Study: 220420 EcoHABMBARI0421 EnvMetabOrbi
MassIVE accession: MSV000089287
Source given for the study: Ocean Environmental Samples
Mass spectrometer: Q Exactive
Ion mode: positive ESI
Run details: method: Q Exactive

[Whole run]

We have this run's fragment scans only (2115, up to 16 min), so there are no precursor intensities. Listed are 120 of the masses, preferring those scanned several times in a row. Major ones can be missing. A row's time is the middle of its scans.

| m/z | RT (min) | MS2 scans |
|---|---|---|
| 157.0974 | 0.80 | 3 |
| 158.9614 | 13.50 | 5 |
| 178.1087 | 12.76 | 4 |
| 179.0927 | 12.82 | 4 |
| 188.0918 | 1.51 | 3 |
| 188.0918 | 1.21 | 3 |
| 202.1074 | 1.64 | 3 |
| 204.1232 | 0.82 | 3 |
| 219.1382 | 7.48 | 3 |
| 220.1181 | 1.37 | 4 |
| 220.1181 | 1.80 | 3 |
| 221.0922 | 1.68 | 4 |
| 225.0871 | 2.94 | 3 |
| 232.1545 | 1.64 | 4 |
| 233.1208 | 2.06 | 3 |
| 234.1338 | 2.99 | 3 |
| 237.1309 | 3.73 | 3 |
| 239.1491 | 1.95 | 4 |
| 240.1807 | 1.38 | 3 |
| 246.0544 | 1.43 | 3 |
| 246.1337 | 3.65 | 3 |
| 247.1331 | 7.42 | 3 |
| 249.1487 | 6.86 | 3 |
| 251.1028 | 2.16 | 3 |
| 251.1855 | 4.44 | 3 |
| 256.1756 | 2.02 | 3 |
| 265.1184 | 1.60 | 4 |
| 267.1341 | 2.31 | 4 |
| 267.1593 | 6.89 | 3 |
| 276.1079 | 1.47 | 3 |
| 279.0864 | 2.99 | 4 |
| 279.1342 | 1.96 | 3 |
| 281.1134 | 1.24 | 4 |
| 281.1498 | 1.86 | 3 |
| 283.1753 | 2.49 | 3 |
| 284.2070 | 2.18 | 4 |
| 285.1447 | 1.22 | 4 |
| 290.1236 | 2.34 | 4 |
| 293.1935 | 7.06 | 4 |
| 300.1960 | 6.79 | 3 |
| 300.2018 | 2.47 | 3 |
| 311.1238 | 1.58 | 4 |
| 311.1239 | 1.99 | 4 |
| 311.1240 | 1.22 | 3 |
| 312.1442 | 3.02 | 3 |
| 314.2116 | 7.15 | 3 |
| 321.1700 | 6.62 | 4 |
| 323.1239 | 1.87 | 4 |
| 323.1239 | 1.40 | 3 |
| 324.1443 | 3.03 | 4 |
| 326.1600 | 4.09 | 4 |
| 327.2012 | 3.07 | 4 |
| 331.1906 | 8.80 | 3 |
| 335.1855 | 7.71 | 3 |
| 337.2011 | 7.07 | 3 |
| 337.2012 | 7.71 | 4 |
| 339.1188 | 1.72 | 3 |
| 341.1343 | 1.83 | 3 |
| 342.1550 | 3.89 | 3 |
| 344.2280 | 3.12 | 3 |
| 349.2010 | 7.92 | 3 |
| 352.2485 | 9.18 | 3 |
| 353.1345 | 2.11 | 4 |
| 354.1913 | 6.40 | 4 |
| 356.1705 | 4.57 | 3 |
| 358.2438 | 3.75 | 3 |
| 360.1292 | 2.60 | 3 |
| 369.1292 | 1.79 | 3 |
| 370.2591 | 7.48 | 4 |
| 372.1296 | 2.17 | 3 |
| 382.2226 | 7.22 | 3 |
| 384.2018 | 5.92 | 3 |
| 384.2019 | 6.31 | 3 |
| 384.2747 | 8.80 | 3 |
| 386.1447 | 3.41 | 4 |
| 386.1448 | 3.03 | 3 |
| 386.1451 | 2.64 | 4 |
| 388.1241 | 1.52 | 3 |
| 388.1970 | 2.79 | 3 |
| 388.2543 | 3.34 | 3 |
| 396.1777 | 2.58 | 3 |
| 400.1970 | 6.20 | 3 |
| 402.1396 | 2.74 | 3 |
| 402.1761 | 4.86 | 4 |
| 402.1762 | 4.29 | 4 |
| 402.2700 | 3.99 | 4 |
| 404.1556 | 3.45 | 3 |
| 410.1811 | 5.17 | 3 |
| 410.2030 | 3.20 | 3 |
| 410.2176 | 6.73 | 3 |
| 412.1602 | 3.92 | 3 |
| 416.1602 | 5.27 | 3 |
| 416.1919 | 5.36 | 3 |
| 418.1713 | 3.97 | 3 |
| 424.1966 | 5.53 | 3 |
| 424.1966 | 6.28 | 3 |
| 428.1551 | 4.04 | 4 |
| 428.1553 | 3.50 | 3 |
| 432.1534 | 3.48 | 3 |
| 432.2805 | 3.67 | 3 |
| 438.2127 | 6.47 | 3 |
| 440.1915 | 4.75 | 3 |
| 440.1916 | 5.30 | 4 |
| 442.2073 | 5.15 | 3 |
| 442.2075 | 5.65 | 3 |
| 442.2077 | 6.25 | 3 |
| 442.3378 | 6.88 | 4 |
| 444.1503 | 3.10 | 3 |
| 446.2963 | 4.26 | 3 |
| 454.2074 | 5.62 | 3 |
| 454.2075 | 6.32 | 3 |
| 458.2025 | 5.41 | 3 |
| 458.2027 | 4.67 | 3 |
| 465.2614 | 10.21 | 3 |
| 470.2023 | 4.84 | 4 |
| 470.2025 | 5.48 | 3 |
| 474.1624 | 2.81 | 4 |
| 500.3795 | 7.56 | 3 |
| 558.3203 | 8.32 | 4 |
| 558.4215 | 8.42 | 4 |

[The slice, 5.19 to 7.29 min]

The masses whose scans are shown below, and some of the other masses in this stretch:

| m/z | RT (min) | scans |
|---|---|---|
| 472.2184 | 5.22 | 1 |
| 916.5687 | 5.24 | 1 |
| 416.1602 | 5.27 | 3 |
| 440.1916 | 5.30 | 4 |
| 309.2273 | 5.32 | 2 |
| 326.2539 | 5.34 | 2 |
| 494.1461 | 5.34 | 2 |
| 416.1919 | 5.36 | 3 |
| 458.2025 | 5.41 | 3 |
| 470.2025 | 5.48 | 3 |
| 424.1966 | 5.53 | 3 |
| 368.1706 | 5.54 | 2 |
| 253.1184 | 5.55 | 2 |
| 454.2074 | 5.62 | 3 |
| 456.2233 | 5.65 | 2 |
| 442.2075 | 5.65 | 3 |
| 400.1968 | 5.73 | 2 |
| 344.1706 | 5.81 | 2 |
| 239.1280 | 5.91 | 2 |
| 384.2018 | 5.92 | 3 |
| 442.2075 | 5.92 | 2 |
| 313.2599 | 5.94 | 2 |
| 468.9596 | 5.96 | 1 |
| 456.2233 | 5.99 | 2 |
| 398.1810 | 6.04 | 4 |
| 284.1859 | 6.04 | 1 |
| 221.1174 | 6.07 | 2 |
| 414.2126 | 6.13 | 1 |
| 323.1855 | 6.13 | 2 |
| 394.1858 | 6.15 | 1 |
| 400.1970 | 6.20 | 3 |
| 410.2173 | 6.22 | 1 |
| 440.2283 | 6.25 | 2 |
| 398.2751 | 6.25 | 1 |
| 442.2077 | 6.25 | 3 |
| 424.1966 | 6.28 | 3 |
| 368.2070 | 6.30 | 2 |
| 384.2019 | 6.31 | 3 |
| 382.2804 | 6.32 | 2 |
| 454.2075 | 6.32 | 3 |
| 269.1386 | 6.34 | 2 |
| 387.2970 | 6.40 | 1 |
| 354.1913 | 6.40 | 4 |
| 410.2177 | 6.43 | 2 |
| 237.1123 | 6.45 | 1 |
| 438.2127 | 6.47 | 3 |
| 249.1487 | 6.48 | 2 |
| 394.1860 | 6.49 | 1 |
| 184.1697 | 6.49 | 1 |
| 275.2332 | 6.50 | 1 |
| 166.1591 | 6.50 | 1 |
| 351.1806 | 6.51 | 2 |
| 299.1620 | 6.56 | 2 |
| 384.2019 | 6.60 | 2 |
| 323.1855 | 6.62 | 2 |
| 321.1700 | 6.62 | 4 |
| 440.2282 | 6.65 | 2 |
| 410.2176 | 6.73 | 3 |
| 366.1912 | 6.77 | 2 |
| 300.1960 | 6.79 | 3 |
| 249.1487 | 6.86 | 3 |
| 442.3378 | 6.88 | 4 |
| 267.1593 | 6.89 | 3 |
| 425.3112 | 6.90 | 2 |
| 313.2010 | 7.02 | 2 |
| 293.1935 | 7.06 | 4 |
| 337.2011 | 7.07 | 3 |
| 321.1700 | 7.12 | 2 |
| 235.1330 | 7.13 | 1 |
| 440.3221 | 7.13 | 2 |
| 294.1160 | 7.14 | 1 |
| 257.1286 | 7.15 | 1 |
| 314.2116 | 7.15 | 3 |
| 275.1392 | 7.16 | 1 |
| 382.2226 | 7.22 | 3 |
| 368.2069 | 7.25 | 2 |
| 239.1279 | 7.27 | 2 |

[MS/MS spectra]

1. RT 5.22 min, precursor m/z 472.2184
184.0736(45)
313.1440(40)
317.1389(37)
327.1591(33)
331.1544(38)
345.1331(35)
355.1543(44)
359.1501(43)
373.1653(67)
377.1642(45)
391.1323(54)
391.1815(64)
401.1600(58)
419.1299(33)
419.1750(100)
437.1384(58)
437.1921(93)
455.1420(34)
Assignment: No annotation.

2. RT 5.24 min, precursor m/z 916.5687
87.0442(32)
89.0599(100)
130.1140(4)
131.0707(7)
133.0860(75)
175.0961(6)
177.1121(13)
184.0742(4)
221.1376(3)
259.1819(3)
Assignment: Likely OCCOCCOCCOCCOCCOCCOCCOCCOCCOCCOCCOCCOCCOCCOCCOCCOCCOCCOCCOCCO (C40H82O21, [M+NH4]+). (p = 0.77).
Annotated peaks: 87.0442 C4H7O2+; 89.0599 C4H9O2+; 131.0707 C6H11O3+; 133.0860 C6H13O3+; 175.0961 C8H15O4+; 177.1121 C8H17O4+
Possible structures for C40H82O21 [M+NH4]+ (probability): OCCOCCOCCOCCOCCOCCOCCOCCOCCOCCOCCOCCOCCOCCOCCOCCOCCOCCOCCOCCO, p=0.77; something else, p=0.23

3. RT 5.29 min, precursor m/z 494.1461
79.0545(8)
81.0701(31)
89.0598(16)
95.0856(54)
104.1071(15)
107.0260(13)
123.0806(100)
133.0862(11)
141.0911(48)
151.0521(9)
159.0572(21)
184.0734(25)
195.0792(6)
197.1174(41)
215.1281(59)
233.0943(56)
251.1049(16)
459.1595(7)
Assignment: By mass alone: 141.0911 C8H13O2+, 133.0862 C6H13O3+, 123.0806 C8H11O+, 104.1071 C5H14NO+, 95.0856 C7H11+, 89.0598 C4H9O2+, 81.0701 C6H9+, 79.0545 C6H7+.

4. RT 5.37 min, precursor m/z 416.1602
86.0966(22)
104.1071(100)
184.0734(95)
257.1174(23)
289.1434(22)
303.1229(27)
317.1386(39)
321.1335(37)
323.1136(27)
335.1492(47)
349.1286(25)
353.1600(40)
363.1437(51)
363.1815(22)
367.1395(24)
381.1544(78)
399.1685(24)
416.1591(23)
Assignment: Reads as metal adduct ion. (p = 0.58)

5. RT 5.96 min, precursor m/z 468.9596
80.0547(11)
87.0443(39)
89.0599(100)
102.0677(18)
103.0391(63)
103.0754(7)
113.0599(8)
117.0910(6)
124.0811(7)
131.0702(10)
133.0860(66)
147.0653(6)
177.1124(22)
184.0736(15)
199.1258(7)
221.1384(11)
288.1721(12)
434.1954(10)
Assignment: By mass alone: 147.0653 C6H11O4+, 133.0860 C6H13O3+, 131.0702 C6H11O3+, 117.0910 C6H13O2+, 113.0599 C6H9O2+, 103.0754 C5H11O2+, 103.0391 C4H7O3+, 89.0599 C4H9O2+, 87.0443 C4H7O2+.

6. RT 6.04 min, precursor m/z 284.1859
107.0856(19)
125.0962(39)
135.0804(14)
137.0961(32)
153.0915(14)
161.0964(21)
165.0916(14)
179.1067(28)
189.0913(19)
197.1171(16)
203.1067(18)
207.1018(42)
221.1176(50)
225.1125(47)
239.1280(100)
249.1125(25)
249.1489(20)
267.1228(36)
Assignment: C15H26NO4+; most likely C15H22O4 as [M+NH4]+. No structure assigned. (p = 0.79).
Annotated peaks: 107.0856 C8H11+ (loss of C7H15NO4); 125.0962 C8H13O+ (loss of C7H13NO3); 135.0804 C9H11O+ (loss of C6H15NO3); 137.0961 C9H13O+ (loss of C6H13NO3); 153.0915 C9H13O2+ (loss of C6H13NO2); 165.0916 C10H13O2+ (loss of C5H13NO2); 179.1067 C11H15O2+ (loss of C4H11NO2); 189.0913 C12H13O2+; 197.1171 C11H17O3+ (loss of C4H9NO); 203.1067 C13H15O2+; 207.1018 C12H15O3+; 221.1176 C13H17O3+; 225.1125 C12H17O4+ (loss of C3H9N); 239.1280 C13H19O4+ (loss of C2H7N); 249.1489 C15H21O3+ (loss of H2O + NH3)

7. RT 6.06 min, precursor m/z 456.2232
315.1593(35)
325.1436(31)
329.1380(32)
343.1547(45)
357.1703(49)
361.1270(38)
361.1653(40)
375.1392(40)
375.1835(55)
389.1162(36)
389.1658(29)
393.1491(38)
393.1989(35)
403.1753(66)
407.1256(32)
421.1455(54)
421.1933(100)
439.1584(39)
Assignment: Composition C22H34NO9+; not identified further. A better scan would help confirm this.

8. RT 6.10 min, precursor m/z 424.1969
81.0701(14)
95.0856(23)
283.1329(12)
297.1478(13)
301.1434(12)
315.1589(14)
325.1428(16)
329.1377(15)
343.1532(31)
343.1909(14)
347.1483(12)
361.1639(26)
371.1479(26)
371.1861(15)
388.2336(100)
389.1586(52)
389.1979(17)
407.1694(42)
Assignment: C21H30NO8+; most likely C21H26O8 as [M+NH4]+. No structure assigned.

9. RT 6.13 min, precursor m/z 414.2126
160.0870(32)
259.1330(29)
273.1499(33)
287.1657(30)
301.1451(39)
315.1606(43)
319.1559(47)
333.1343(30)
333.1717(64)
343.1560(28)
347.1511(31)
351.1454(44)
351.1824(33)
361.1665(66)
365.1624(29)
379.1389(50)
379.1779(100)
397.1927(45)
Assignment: C20H32NO8+; most likely C20H28O8 as [M+NH4]+. No structure assigned.

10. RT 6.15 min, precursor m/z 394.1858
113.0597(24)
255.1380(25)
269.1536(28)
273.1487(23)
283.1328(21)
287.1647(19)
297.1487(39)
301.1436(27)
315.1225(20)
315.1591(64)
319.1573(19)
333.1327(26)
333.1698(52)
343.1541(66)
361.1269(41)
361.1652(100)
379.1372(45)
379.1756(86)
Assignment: Tentative composition C20H28NO7+. (p = 0.80).
Annotated peaks: 113.0597 C6H9O2+; 255.1380 C17H19O2+ (loss of C3H9NO5); 269.1536 C18H21O2+ (loss of C2H7NO5); 273.1487 C17H21O3+ (loss of C3H7NO4); 283.1328 C18H19O3+; 287.1647 C18H23O3+ (loss of C2H5NO4); 297.1487 C19H21O3+; 301.1436 C18H21O4+ (loss of C2H7NO3); 315.1225 C18H19O5+; 315.1591 C19H23O4+ (loss of CH5NO3); 333.1327 C18H21O6+ (loss of C2H7NO); 333.1698 C19H25O5+ (loss of CH3NO2)

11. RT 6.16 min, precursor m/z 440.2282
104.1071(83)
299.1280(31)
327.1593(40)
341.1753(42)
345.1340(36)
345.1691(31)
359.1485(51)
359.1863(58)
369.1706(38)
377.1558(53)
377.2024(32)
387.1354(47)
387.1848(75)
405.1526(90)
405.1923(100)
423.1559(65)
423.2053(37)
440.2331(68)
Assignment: Neutral losses: H2O + NH3 to 405.1923. By mass alone: 104.1071 C5H14NO+.

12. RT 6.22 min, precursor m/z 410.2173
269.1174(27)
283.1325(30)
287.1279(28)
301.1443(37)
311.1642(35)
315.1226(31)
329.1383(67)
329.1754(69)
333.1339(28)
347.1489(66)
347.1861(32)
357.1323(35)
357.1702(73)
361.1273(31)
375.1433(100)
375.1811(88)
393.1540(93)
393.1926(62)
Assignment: C21H32NO7+; most likely C21H28O7 as [M+NH4]+. No structure assigned. (p = 0.96).
Annotated peaks: 283.1325 C18H19O3+; 301.1443 C18H21O4+; 311.1642 C20H23O3+; 315.1226 C18H19O5+; 329.1383 C19H21O5+; 329.1754 C20H25O4+; 333.1339 C18H21O6+; 347.1489 C19H23O6+; 347.1861 C20H27O5+ (loss of CH5NO2); 357.1702 C21H25O5+ (loss of 2 H2O + NH3); 375.1811 C21H27O6+ (loss of H2O + NH3)

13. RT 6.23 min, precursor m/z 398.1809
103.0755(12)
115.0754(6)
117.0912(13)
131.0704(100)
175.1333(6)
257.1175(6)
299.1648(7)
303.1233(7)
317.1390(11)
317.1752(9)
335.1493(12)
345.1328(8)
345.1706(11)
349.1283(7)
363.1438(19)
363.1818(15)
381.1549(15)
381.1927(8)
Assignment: C19H28NO8+; most likely C19H24O8 as [M+NH4]+. No structure assigned. A better scan would help confirm this. (p = 0.92).
Annotated peaks: 103.0755 C5H11O2+; 115.0754 C6H11O2+; 117.0912 C6H13O2+; 131.0704 C6H11O3+; 175.1333 C9H19O3+; 257.1175 C16H17O3+; 303.1233 C17H19O5+; 317.1390 C18H21O5+; 335.1493 C18H23O6+ (loss of CH5NO2); 345.1328 C19H21O6+ (loss of 2 H2O + NH3); 349.1283 C18H21O7+; 363.1438 C19H23O7+ (loss of H2O + NH3); 381.1549 C19H25O8+ (loss of NH3)

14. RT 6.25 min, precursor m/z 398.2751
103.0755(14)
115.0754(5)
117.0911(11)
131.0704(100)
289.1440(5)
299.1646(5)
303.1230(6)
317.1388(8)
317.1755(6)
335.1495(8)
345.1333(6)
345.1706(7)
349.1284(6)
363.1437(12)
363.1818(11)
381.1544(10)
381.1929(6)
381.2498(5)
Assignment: C18H40NO8+; most likely C18H36O8 as [M+NH4]+. No structure assigned. (p = 0.86).
Annotated peaks: 103.0755 C5H11O2+; 115.0754 C6H11O2+; 117.0911 C6H13O2+; 131.0704 C6H11O3+; 381.2498 C18H37O8+ (loss of NH3)
Possible structures for C18H36O8 [M+NH4]+ (probability): CC(O)COC(C)COC(C)COC(C)COC(C)COC(C)C(=O)O (in silico), p=0.13; CC(O)COC(C)COC(C)COC(C)C(=O)OC(C)COC(C)CO, p=0.04; something else, p=0.83

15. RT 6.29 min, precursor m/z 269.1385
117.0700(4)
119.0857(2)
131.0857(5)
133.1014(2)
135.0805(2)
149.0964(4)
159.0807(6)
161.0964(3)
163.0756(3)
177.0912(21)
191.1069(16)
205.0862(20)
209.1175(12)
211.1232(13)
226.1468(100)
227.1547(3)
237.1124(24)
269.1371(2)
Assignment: C14H21O5+; most likely C14H20O5 as [M+H]+. No structure assigned. Much of the strong signal is not assigned to this ion.

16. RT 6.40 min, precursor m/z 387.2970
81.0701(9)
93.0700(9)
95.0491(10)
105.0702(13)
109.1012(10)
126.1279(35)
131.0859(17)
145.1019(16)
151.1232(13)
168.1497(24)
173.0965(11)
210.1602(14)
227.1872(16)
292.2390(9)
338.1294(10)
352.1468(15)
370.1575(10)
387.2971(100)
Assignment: By mass alone: 168.1497 C9H18N3+, 151.1232 C9H15N2+, 131.0859 C10H11+, 126.1279 C8H16N+, 109.1012 C8H13+, 105.0702 C8H9+, 95.0491 C6H7O+, 93.0700 C7H9+, 81.0701 C6H9+. Tentative formulas, best first: C19H39N4O4+ 0.24.

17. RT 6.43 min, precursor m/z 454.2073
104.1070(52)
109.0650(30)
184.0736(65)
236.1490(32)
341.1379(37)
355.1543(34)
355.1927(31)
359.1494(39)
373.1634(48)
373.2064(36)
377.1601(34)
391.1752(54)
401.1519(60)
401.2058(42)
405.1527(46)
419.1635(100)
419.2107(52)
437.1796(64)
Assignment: By mass alone: 109.0650 C7H9O+, 104.1070 C5H14NO+.

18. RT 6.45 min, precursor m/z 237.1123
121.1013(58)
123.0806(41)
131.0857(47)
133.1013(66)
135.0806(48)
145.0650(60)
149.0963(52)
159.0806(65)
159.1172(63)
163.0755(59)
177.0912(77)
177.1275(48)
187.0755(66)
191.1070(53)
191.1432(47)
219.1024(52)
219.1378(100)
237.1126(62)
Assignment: Composition C13H17O4+; not identified further. (p = 1.00).
Annotated peaks: 121.1013 C9H13+ (loss of C4H4O4); 123.0806 C8H11O+ (loss of C5H6O3); 131.0857 C10H11+ (loss of C3H6O4); 133.1013 C10H13+ (loss of C3H4O4); 135.0806 C9H11O+ (loss of C4H6O3); 145.0650 C10H9O+ (loss of C3H8O3); 149.0963 C10H13O+ (loss of C3H4O3); 159.0806 C11H11O+ (loss of C2H6O3); 159.1172 C12H15+ (loss of CH2O4); 163.0755 C10H11O2+ (loss of C3H6O2); 177.0912 C11H13O2+ (loss of C2H4O2); 187.0755 C12H11O2+; 191.1070 C12H15O2+ (loss of CH2O2); 219.1024 C13H15O3+ (loss of H2O); 237.1126 precursor

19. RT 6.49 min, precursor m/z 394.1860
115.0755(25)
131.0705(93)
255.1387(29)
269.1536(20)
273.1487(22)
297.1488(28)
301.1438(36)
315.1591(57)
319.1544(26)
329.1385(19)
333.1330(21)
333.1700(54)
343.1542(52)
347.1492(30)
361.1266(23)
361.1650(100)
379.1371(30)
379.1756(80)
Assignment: Tentative composition C20H28NO7+. (p = 0.80).
Annotated peaks: 115.0755 C6H11O2+; 131.0705 C6H11O3+; 255.1387 C17H19O2+ (loss of C3H9NO5); 269.1536 C18H21O2+ (loss of C2H7NO5); 273.1487 C17H21O3+ (loss of C3H7NO4); 297.1488 C19H21O3+; 301.1438 C18H21O4+ (loss of C2H7NO3); 315.1591 C19H23O4+ (loss of CH5NO3); 319.1544 C18H23O5+ (loss of C2H5NO2); 329.1385 C19H21O5+; 333.1330 C18H21O6+ (loss of C2H7NO); 333.1700 C19H25O5+ (loss of CH3NO2); 347.1492 C19H23O6+ (loss of CH5NO)

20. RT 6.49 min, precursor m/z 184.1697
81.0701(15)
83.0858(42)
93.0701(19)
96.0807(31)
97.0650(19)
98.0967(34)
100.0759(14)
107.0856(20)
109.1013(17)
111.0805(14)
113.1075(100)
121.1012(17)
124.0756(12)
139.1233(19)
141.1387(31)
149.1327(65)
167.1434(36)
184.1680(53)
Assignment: Neutral losses: NH3 to 167.1434, H2O + NH3 to 149.1327. By mass alone: 167.1434 C11H19O+, 141.1387 C8H17N2+, 139.1233 C8H15N2+, 113.1075 C6H13N2+, 111.0805 C7H11O+, 109.1013 C8H13+, 100.0759 C5H10NO+, 98.0967 C6H12N+, 97.0650 C6H9O+, 96.0807 C6H10N+, 83.0858 C6H11+, 81.0701 C6H9+.

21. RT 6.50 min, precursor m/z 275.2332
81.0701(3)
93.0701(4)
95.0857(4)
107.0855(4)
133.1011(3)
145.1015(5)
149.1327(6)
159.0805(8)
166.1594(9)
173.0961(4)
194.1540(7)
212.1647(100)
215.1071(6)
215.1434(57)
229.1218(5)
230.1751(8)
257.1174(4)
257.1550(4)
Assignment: Unassigned.

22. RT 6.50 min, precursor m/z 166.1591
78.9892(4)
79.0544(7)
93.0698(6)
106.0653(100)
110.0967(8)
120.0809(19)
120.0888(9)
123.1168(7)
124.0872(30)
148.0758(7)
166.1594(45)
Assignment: Composition C11H20N+; not identified further. A better scan would help confirm this. Much of the strong signal is not assigned to this ion.

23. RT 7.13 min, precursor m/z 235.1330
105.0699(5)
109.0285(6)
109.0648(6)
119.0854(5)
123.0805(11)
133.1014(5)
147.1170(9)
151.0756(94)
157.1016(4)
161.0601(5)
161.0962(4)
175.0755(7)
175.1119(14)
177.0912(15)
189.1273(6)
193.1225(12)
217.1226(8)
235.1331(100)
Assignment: Composition C14H19O3+; not identified further. (p = 1.00).
Annotated peaks: 105.0699 C8H9+ (loss of C6H10O3); 109.0285 C6H5O2+ (loss of C8H14O); 109.0648 C7H9O+ (loss of C7H10O2); 119.0854 C9H11+ (loss of C5H8O3); 123.0805 C8H11O+ (loss of C6H8O2); 133.1014 C10H13+ (loss of C4H6O3); 147.1170 C11H15+ (loss of C3H4O3); 151.0756 C9H11O2+ (loss of C5H8O); 161.0601 C10H9O2+ (loss of C4H10O); 161.0962 C11H13O+ (loss of C3H6O2); 175.0755 C11H11O2+ (loss of C3H8O); 175.1119 C12H15O+ (loss of C2H4O2); 177.0912 C11H13O2+ (loss of C3H6O); 189.1273 C13H17O+ (loss of CH2O2); 193.1225 C12H17O2+ (loss of C2H2O); 217.1226 C14H17O2+ (loss of H2O); 235.1331 precursor

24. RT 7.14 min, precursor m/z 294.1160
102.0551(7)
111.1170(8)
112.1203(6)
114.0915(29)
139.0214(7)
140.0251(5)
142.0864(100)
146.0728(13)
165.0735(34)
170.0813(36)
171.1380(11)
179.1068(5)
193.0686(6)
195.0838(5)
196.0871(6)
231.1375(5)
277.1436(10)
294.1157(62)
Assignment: C15H20NO3S+; most likely C15H19NO3S as [M+H]+. No structure assigned. (p = 0.97).
Annotated peaks: 102.0551 C4H8NO2+ (loss of C11H12OS); 111.1170 C8H15+ (loss of C7H5NO3S); 114.0915 C6H12NO+ (loss of C9H8O2S); 139.0214 C7H7OS+ (loss of C8H13NO2); 142.0864 C7H12NO2+ (loss of C8H8OS); 146.0728 C10H10O+•; 165.0735 C10H13S+ (loss of C5H7NO3); 170.0813 C8H12NO3+ (loss of C7H8S); 179.1068 C11H15O2+ (loss of C4H5NOS); 193.0686 C11H13OS+ (loss of C4H7NO2); 195.0838 C11H15OS+ (loss of C4H5NO2); 231.1375 C15H19O2+ (loss of HNOS); 294.1157 precursor

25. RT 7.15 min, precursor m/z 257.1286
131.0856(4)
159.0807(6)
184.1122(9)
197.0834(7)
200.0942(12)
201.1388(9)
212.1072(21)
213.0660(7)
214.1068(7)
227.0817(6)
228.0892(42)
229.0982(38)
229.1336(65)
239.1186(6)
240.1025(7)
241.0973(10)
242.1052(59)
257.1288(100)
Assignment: Composition C15H17N2O2+; not identified further. (p = 1.00).
Annotated peaks: 131.0856 C10H11+ (loss of C5H6N2O2); 159.0807 C11H11O+ (loss of C4H6N2O); 184.1122 C13H14N+ (loss of C2H3NO2); 197.0834 C13H11NO+•; 200.0942 C12H12N2O+•; 201.1388 C13H17N2+ (loss of C2O2); 212.1072 C14H14NO+ (loss of CH3NO); 213.0660 C12H9N2O2+ (loss of C3H8); 227.0817 C13H11N2O2+ (loss of C2H6); 228.0892 C13H12N2O2+•; 229.0982 C13H13N2O2+ (loss of C2H4); 229.1336 C14H17N2O+ (loss of CO); 239.1186 C15H15N2O+ (loss of H2O); 240.1025 C15H14NO2+ (loss of NH3); 241.0973 C14H13N2O2+ (loss of CH4); 242.1052 C14H14N2O2+•; 257.1288 precursor

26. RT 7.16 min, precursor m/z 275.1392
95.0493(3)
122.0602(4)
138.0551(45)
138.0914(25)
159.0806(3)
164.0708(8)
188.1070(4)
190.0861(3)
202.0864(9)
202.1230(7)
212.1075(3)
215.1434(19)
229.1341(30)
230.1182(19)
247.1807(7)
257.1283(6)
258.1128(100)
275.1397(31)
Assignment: C15H19N2O3+; most likely C15H18N2O3 as [M+H]+. No structure assigned. (p = 0.83).
Annotated peaks: 138.0551 C7H8NO2+ (loss of C8H11NO); 138.0914 C8H12NO+ (loss of C7H7NO2); 164.0708 C9H10NO2+ (loss of C6H9NO); 202.0864 C12H12NO2+ (loss of C3H7NO); 202.1230 C13H16NO+ (loss of C2H3NO2); 229.1341 C14H17N2O+ (loss of CH2O2); 230.1182 C14H16NO2+ (loss of CH3NO); 257.1283 C15H17N2O2+ (loss of H2O); 258.1128 C15H16NO3+ (loss of NH3); 275.1397 precursor

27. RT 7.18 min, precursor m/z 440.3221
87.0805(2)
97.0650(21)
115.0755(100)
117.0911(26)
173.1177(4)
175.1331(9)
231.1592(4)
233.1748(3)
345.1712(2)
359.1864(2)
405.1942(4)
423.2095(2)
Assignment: C21H46NO8+; most likely C21H42O8 as [M+NH4]+. No structure assigned. (p = 0.97). Likely class: Organooxygen compounds.
Annotated peaks: 97.0650 C6H9O+; 115.0755 C6H11O2+; 117.0911 C6H13O2+; 173.1177 C9H17O3+; 175.1331 C9H19O3+
Possible structures for C21H42O8 [M+NH4]+ (probability): CC(O)COC(C)COC(C)COC(C)COC(C)COC(C)COCC1CO1 (in silico), p=0.13; something else, p=0.87

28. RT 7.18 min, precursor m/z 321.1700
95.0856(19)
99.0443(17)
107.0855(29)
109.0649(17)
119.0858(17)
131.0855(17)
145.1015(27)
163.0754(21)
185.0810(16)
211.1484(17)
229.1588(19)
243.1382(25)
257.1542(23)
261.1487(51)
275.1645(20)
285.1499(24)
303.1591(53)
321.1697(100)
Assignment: Composition C18H25O5+; not identified further. (p = 0.98).
Annotated peaks: 95.0856 C7H11+; 99.0443 C5H7O2+; 107.0855 C8H11+; 109.0649 C7H9O+; 119.0858 C9H11+; 131.0855 C10H11+ (loss of C8H14O5); 145.1015 C11H13+ (loss of C7H12O5); 163.0754 C10H11O2+ (loss of C8H14O3); 185.0810 C9H13O4+ (loss of C9H12O); 211.1484 C16H19+ (loss of C2H6O5); 229.1588 C16H21O+ (loss of C2H4O4); 243.1382 C16H19O2+ (loss of C2H6O3); 257.1542 C17H21O2+ (loss of CH2O2 + H2O); 261.1487 C16H21O3+ (loss of C2H4O2); 275.1645 C17H23O3+ (loss of CH2O2); 303.1591 C18H23O4+ (loss of H2O); 321.1697 precursor

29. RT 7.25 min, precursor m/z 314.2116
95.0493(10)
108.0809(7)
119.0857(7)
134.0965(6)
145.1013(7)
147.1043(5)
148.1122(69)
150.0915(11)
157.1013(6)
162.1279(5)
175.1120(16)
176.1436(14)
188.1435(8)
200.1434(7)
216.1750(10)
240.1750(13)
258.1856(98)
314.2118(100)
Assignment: Composition C20H28NO2+; not identified further. (p = 0.90).
Annotated peaks: 95.0493 C6H7O+; 108.0809 C7H10N+; 119.0857 C9H11+ (loss of C11H17NO2); 134.0965 C9H12N+ (loss of C11H16O2); 145.1013 C11H13+ (loss of C9H15NO2); 148.1122 C10H14N+ (loss of C10H14O2); 150.0915 C9H12NO+ (loss of C11H16O); 157.1013 C12H13+ (loss of C8H15NO2); 162.1279 C11H16N+ (loss of C9H12O2); 175.1120 C12H15O+ (loss of C8H13NO); 176.1436 C12H18N+ (loss of C8H10O2); 188.1435 C13H18N+ (loss of C7H10O2); 200.1434 C14H18N+ (loss of C6H10O2); 216.1750 C15H22N+ (loss of C5H6O2); 240.1750 C17H22N+ (loss of C3H6O2); 258.1856 C17H24NO+ (loss of C3H4O); 314.2118 precursor

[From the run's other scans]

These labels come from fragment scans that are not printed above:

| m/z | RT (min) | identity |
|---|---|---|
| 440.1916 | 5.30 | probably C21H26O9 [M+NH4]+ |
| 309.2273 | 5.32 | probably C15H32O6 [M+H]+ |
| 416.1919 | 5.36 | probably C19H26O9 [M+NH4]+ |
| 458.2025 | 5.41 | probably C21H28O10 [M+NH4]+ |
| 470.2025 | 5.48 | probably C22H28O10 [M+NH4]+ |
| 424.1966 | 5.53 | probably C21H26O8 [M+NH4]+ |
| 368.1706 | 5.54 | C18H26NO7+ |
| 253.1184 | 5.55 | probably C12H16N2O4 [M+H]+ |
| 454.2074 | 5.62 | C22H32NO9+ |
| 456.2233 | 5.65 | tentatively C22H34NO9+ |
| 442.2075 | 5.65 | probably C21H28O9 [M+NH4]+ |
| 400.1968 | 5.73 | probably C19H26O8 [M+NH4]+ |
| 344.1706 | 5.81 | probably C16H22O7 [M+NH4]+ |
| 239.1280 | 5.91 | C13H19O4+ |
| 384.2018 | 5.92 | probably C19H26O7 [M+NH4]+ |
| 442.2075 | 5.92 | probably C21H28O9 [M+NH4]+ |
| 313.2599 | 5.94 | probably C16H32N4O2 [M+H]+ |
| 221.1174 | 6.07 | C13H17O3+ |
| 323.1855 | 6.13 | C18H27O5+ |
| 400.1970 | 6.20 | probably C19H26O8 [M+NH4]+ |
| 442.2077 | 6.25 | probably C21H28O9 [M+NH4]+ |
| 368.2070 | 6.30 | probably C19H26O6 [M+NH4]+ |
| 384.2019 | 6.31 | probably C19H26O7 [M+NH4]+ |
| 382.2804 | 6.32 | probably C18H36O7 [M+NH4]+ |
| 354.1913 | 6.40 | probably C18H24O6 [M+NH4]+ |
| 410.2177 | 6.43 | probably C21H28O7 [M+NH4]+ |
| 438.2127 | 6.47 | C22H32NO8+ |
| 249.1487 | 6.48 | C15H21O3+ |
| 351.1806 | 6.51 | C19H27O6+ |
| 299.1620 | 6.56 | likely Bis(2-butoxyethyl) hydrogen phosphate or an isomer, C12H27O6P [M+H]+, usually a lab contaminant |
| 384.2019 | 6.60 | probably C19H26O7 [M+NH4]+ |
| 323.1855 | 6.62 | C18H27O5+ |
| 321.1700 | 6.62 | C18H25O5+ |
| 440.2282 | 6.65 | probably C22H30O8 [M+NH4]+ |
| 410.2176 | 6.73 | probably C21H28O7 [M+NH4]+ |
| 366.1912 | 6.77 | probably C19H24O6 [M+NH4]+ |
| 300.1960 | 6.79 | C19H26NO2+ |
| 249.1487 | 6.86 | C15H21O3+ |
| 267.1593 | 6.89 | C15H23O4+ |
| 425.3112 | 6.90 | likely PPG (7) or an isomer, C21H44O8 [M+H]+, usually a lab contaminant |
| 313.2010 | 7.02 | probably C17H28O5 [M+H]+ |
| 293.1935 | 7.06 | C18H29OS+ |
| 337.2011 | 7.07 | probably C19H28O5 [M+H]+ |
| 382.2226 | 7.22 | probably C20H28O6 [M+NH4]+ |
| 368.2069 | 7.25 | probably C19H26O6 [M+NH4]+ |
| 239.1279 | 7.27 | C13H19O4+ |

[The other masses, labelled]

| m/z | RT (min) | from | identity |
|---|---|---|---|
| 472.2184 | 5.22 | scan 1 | unknown |
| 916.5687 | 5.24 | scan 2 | likely OCCOCCOCCOCCOCCOCCOCCOCCOCCOCCOCCOCCOCCOCCOCCOCCOCCOCCOCCOCCO, C40H82O21 [M+NH4]+, usually a lab contaminant |
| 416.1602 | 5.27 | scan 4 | probably a metal adduct ion |
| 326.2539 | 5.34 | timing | probably [M+NH4]+ of the molecule that gives 309.2273 (C15H32O6) |
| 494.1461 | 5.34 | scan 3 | unknown |
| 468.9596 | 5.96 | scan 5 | unknown |
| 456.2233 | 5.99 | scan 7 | probably C22H34NO9+ |
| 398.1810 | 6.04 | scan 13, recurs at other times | probably C19H24O8 [M+NH4]+ (perhaps background, or a peak's tail) |
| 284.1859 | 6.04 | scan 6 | probably C15H22O4 [M+NH4]+ |
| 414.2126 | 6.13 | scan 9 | probably C20H28O8 [M+NH4]+ |
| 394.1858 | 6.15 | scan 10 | tentatively C20H28NO7+ |
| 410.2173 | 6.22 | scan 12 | probably C21H28O7 [M+NH4]+ |
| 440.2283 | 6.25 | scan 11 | unknown |
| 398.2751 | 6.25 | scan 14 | probably C18H36O8 [M+NH4]+ |
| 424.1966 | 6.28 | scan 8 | probably C21H26O8 [M+NH4]+ |
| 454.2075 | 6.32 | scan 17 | unknown |
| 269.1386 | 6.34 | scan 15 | probably C14H20O5 [M+H]+ (the spectrum may be mixed) |
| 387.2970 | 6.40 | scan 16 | unknown |
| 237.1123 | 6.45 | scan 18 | C13H17O4+ |
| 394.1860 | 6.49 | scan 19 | tentatively C20H28NO7+ |
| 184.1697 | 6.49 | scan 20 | unknown |
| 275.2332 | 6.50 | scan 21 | unknown |
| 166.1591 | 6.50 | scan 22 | probably C11H20N+ (the spectrum may be mixed) |
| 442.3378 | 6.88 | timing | probably [M+NH4]+ of the molecule that gives 425.3112 (likely PPG (7) or an isomer), usually a lab contaminant |
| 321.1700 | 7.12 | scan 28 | C18H25O5+ |
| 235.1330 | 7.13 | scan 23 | C14H19O3+ |
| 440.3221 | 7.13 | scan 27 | probably C21H42O8 [M+NH4]+ |
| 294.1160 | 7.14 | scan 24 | probably C15H19NO3S [M+H]+ |
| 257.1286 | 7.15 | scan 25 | C15H17N2O2+ |
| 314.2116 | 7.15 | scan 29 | C20H28NO2+ |
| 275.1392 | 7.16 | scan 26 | probably C15H18N2O3 [M+H]+ |

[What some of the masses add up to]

- At 5.32 min, 2 masses probably come from one molecule, C15H32O6: 309.2273 [M+H]+ and 326.2539 [M+NH4]+.
- At 6.90 min, 2 masses probably come from one molecule, likely PPG (7) or an isomer (C21H44O8), usually a lab contaminant: 425.3112 [M+H]+ and 442.3378 [M+NH4]+.